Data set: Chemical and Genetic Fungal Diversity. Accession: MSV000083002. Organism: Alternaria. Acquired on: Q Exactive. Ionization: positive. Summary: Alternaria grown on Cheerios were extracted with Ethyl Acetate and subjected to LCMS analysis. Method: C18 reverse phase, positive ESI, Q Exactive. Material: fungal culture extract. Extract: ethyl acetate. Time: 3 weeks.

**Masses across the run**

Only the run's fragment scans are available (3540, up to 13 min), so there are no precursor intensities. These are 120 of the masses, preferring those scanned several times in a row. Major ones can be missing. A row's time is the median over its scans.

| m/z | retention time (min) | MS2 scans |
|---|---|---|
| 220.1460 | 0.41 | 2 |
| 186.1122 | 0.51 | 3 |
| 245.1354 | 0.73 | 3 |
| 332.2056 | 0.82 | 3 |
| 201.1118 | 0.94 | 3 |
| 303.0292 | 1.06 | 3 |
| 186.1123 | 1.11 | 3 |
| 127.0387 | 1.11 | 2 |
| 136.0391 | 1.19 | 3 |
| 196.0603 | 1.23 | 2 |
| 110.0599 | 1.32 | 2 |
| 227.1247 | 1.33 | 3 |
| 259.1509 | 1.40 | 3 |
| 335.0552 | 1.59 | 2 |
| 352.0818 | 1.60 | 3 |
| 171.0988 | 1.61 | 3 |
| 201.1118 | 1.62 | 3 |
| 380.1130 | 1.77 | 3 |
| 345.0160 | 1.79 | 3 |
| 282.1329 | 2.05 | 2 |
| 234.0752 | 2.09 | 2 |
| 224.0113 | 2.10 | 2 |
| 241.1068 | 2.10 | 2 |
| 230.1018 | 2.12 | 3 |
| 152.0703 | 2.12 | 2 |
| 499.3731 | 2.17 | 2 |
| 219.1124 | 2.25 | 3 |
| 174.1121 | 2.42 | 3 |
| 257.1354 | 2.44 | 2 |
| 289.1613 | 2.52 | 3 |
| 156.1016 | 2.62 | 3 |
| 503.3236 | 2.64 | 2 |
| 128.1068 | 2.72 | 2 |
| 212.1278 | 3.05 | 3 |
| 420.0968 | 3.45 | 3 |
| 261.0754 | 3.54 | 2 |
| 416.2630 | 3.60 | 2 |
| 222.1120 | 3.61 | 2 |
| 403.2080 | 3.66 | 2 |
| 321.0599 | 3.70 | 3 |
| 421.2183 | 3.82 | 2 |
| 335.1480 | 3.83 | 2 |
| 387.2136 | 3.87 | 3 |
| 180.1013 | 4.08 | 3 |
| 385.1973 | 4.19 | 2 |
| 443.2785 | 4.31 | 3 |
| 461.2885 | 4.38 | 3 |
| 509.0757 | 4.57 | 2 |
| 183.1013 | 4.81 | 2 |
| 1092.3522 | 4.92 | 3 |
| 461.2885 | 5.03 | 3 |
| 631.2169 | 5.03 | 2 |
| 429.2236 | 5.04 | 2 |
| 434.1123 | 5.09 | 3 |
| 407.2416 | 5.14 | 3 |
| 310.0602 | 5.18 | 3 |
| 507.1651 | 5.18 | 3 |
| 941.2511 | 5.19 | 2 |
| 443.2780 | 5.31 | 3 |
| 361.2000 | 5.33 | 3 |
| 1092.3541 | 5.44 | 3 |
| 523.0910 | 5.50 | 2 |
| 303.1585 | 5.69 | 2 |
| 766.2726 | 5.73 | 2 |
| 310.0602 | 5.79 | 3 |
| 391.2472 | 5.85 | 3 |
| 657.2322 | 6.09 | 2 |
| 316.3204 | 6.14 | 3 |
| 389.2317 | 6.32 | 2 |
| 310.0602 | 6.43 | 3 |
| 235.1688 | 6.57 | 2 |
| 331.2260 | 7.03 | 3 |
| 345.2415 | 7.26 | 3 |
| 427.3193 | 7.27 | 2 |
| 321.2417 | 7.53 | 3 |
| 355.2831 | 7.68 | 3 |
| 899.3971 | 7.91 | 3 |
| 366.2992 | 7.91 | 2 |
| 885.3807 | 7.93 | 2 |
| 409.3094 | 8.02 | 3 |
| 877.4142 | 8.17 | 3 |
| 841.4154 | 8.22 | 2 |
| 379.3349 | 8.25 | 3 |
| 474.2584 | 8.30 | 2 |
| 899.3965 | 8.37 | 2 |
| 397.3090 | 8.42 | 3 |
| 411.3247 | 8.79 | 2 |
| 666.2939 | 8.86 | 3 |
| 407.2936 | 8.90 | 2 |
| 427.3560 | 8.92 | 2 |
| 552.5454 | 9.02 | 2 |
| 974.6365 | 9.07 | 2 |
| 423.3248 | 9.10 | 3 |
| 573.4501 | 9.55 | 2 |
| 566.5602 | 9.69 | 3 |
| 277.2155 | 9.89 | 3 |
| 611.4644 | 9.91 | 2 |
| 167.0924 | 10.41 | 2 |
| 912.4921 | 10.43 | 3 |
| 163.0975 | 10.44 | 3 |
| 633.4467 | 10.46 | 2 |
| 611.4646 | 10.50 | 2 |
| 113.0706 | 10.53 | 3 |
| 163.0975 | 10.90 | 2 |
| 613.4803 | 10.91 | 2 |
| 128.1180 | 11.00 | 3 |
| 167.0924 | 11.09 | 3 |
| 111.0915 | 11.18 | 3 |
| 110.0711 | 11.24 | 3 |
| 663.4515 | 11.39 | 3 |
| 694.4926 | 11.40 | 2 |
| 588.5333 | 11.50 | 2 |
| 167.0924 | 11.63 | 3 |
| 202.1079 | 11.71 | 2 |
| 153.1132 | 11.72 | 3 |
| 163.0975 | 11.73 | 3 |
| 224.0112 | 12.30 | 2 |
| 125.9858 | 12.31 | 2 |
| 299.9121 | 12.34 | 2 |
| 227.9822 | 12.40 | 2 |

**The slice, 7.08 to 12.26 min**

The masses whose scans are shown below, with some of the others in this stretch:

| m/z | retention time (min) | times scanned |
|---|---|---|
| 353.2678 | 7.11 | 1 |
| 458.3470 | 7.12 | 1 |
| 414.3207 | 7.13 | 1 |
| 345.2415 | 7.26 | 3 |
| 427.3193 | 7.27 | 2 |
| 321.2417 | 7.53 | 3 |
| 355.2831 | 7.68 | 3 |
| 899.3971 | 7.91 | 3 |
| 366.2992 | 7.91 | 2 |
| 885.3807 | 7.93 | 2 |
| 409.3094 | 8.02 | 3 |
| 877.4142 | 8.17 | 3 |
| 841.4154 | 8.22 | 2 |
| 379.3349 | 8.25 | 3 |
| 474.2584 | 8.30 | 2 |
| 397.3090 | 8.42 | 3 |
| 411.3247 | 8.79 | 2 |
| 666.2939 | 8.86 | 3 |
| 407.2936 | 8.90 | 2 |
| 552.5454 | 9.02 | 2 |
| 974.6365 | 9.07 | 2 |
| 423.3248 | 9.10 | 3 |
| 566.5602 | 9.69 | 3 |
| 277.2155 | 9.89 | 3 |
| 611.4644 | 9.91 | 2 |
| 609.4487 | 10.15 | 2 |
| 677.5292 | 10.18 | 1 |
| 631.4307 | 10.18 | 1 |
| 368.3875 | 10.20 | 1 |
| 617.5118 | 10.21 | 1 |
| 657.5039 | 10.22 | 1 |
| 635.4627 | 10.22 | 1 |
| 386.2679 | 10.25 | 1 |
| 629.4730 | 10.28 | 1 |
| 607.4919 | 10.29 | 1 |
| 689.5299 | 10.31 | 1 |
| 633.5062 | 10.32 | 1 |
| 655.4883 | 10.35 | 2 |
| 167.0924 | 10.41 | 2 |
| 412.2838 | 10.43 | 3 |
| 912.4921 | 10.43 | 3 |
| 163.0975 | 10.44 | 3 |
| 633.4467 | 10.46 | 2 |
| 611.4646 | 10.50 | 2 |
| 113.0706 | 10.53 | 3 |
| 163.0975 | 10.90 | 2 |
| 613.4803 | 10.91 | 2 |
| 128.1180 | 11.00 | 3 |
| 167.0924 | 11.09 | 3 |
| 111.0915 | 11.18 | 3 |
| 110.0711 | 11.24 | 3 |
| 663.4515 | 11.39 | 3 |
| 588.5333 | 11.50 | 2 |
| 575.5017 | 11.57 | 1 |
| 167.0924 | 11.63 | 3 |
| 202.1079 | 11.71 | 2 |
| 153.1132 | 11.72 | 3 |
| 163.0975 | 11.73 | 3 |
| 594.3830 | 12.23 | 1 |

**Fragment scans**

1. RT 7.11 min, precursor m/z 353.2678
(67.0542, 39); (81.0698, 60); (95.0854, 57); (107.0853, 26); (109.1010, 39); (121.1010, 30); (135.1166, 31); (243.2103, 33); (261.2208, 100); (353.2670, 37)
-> Fragments: 261.2208 C18H29O+, 81.0698 C6H9+. [M+H]+ of MG 18:3, C21H36O4. Confidence 0.93.

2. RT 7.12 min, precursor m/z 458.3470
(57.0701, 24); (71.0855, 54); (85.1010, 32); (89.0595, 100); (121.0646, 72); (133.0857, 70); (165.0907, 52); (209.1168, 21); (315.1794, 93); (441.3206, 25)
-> Assigned ions: 315.1794 C16H27O6+, 121.0646 C8H9O+. Ion formula C25H48NO6+; adduct and structure open. Confidence 1.00.

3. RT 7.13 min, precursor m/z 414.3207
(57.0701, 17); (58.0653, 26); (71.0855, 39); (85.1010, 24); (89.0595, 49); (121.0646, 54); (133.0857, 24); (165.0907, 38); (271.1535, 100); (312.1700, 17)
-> Assigned product ions: 271.1535 C14H23O5+, 165.0907 C10H13O2+, 121.0646 C8H9O+, 71.0855 C5H11+. Ion formula C23H44NO5+; adduct and structure open. Confidence 0.99.

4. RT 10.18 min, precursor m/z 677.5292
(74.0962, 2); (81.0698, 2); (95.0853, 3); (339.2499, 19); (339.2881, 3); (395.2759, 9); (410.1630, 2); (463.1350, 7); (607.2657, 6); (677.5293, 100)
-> Assigned ions: 395.2759 C21H40NaO5+, 339.2881 C21H39O3+, 339.2499 C18H36NaO4+, 95.0853 C7H11+, 81.0698 C6H9+. Ion formula probably C39H74NaO7+.

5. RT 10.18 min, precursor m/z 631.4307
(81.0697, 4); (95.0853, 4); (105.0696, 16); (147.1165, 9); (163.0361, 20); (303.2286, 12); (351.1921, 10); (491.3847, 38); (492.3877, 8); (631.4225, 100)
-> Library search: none. No formula scored well. Fragments with one fitting formula: 147.1165 C11H15+, 105.0696 C8H9+, 95.0853 C7H11+, 81.0697 C6H9+.

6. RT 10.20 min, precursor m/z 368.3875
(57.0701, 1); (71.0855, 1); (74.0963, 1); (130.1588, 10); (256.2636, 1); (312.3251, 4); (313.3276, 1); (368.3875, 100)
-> Fragment formulas: 312.3251 C20H42NO+, 256.2636 C16H34NO+, 130.1588 C8H20N+, 74.0963 C4H12N+, 71.0855 C5H11+, 57.0701 C4H9+. Tentatively N,N-dibutylhexadecanamide, CCCCCCCCCCCCCCCC(=O)N(CCCC)CCCC or a related isomer (C24H49NO, [M+H]+). Confidence 0.51.

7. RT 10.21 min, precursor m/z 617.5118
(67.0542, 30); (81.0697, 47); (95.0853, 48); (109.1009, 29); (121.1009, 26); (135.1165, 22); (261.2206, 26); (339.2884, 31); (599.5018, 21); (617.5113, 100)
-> Fragments: 95.0853 C7H11+, 81.0697 C6H9+. Ion formula probably C39H69O5+.

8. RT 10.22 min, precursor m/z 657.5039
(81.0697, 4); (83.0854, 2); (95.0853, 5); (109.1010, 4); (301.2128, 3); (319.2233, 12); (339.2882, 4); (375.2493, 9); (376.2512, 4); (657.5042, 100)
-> Peaks explained: 375.2493 C21H36NaO4+, 319.2233 C18H32NaO3+. Ion formula probably C39H70NaO6+.

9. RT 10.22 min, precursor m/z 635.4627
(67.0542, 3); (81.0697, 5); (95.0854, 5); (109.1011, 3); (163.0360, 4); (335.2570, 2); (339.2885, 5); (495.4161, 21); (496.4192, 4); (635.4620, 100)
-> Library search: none. No formula scored well. Fragments with one fitting formula: 109.1011 C8H13+, 95.0854 C7H11+, 81.0697 C6H9+, 67.0542 C5H7+.

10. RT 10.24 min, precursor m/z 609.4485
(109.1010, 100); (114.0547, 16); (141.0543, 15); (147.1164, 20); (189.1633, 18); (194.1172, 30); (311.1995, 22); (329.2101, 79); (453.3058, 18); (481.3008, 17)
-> C39H61O5+; most likely C39H60O5 as [M+H]+. No structure assigned. This scan alone may not settle the call. Confidence 0.74.

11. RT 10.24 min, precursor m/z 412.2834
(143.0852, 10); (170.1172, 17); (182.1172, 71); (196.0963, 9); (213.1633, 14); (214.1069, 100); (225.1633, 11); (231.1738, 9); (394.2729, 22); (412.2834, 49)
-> Assigned product ions: 394.2729 C26H36NO2+, 213.1633 C16H21+, 182.1172 C10H16NO2+, 170.1172 C9H16NO2+. Ion formula C26H38NO3+; adduct and structure open. Confidence 0.99.

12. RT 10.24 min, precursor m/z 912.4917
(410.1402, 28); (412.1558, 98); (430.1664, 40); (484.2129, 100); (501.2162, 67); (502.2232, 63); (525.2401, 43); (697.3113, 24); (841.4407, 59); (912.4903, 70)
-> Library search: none. No formula scored well.

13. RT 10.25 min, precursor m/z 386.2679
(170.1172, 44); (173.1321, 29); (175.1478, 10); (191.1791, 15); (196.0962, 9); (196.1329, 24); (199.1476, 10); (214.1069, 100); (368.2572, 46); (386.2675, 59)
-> Fragment formulas: 368.2572 C24H34NO2+, 170.1172 C9H16NO2+. C24H36NO3+; most likely C24H35NO3 as [M+H]+. No structure assigned. Confidence 0.92.

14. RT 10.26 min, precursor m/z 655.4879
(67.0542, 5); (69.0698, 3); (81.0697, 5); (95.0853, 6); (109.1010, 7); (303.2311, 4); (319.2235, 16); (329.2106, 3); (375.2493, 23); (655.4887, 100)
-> Peaks explained: 375.2493 C21H36NaO4+, 319.2235 C18H32NaO3+, 109.1010 C8H13+, 95.0853 C7H11+, 81.0697 C6H9+, 67.0542 C5H7+. Ion formula probably C39H68NaO6+.

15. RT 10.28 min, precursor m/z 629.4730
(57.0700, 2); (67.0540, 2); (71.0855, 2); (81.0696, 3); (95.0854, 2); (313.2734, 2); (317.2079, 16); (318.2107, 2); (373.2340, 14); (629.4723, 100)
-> Assigned product ions: 373.2340 C21H34NaO4+, 317.2079 C18H30NaO3+, 95.0854 C7H11+, 81.0696 C6H9+. Ion formula probably C37H66NaO6+.

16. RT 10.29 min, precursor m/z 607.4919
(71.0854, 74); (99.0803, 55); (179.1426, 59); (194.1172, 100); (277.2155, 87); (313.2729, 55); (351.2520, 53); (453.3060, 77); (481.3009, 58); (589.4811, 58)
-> Fragment formulas: 277.2155 C18H29O2+, 179.1426 C12H19O+, 71.0854 C5H11+. Ion formula C37H67O6+; adduct and structure open. Confidence 0.99.

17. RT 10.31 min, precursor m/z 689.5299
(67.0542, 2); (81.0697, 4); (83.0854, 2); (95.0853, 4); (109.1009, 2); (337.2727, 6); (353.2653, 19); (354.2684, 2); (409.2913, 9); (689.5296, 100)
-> C40H74NaO7+; most likely C40H74O7 as [M+Na]+. No structure assigned. This scan alone may not settle the call. Confidence 0.70.

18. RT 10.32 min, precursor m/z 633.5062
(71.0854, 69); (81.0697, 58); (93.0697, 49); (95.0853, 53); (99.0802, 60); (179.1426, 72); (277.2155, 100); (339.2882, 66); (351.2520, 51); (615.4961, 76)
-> Assigned ions: 615.4961 C39H67O5+, 277.2155 C18H29O2+, 179.1426 C12H19O+, 71.0854 C5H11+. Ion formula probably C39H69O6+.

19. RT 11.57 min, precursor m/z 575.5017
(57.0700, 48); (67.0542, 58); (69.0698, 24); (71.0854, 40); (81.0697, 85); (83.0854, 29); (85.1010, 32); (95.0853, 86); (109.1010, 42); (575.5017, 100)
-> Assigned ions: 95.0853 C7H11+, 81.0697 C6H9+, 67.0542 C5H7+, 57.0700 C4H9+. C37H67O4+; most likely C37H68O5 as [M+H-H2O]+. No structure assigned. Confidence 0.95.

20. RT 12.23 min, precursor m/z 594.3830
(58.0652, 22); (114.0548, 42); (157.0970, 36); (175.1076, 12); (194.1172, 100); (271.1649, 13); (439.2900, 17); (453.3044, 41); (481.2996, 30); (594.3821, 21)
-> Assigned ions: 194.1172 C11H16NO2+, 114.0548 C5H8NO2+. Tentatively Destruxin B, CCC(C)C1N=C(O)C2CCCN2C(=O)C(CC(C)C)OC(=O)CCN=C(O)C(C)N(C)C(=O)C(C(C)C)N(C)C1=O or a related isomer (C30H51N5O7, [M+H]+). Confidence 0.50.

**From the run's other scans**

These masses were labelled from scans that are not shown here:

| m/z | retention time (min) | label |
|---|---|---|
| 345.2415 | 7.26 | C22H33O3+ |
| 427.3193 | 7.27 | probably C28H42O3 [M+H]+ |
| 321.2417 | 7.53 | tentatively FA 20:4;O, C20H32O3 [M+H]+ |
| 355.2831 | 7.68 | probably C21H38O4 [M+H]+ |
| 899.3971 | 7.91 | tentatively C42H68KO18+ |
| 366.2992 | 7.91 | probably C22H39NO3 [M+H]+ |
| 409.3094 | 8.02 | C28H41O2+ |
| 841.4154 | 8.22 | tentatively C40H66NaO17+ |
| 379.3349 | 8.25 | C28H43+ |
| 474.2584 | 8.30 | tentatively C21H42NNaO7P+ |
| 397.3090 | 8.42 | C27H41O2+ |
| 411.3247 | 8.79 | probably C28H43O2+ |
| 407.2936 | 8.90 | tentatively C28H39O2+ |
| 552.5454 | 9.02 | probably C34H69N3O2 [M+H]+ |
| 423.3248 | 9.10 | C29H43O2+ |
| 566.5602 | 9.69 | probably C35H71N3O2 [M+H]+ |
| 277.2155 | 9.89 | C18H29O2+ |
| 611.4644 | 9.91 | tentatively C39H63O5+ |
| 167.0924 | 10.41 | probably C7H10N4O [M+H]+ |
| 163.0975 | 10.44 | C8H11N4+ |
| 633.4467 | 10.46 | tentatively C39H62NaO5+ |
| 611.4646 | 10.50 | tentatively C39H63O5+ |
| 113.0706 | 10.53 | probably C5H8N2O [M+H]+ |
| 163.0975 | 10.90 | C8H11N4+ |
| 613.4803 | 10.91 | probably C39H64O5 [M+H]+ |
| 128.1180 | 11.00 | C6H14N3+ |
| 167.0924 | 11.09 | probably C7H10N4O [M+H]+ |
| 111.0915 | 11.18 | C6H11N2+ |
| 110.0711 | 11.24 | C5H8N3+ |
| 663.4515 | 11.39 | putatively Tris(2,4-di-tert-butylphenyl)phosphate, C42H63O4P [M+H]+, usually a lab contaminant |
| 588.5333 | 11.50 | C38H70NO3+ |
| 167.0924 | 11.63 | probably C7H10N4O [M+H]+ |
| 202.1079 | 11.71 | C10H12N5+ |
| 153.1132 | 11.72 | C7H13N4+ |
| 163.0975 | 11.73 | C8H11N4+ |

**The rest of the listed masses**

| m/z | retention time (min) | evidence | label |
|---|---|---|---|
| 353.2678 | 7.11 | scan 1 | MG 18:3, C21H36O4 [M+H]+ |
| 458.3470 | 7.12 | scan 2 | C25H48NO6+ |
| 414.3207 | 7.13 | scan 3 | C23H44NO5+ |
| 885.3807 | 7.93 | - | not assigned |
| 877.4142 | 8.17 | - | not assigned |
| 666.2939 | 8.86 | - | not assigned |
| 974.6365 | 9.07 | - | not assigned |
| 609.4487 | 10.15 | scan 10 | probably C39H60O5 [M+H]+ |
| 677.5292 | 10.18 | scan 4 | tentatively C39H74NaO7+ |
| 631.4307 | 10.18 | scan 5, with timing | probably [M+Na]+ of the molecule that gives 609.4487 (C39H60O5) |
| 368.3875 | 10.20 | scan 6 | tentatively N,N-dibutylhexadecanamide or an isomer, C24H49NO [M+H]+, usually a lab contaminant |
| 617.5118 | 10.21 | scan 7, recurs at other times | tentatively C39H69O5+ (perhaps background, or a peak's tail) |
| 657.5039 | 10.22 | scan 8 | tentatively C39H70NaO6+ |
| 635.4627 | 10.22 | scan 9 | not assigned |
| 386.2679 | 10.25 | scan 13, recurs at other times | probably C24H35NO3 [M+H]+ (perhaps background, or a peak's tail) |
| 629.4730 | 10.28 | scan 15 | tentatively C37H66NaO6+ |
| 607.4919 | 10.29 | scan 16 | C37H67O6+ |
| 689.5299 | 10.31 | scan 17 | probably C40H74O7 [M+Na]+ |
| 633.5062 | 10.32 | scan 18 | tentatively C39H69O6+ |
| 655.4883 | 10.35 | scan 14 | tentatively C39H68NaO6+ |
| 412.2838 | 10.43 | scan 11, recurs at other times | C26H38NO3+ (perhaps background, or a peak's tail) |
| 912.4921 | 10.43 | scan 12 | not assigned |
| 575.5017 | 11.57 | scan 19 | probably C37H68O5 [M+H-H2O]+ |
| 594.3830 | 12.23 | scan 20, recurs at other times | tentatively Destruxin B or an isomer, C30H51N5O7 [M+H]+ (perhaps background, or a peak's tail) |

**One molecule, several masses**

- At 10.15 min, 2 masses probably come from one molecule, C39H60O5: 609.4487 [M+H]+ and 631.4307 [M+Na]+.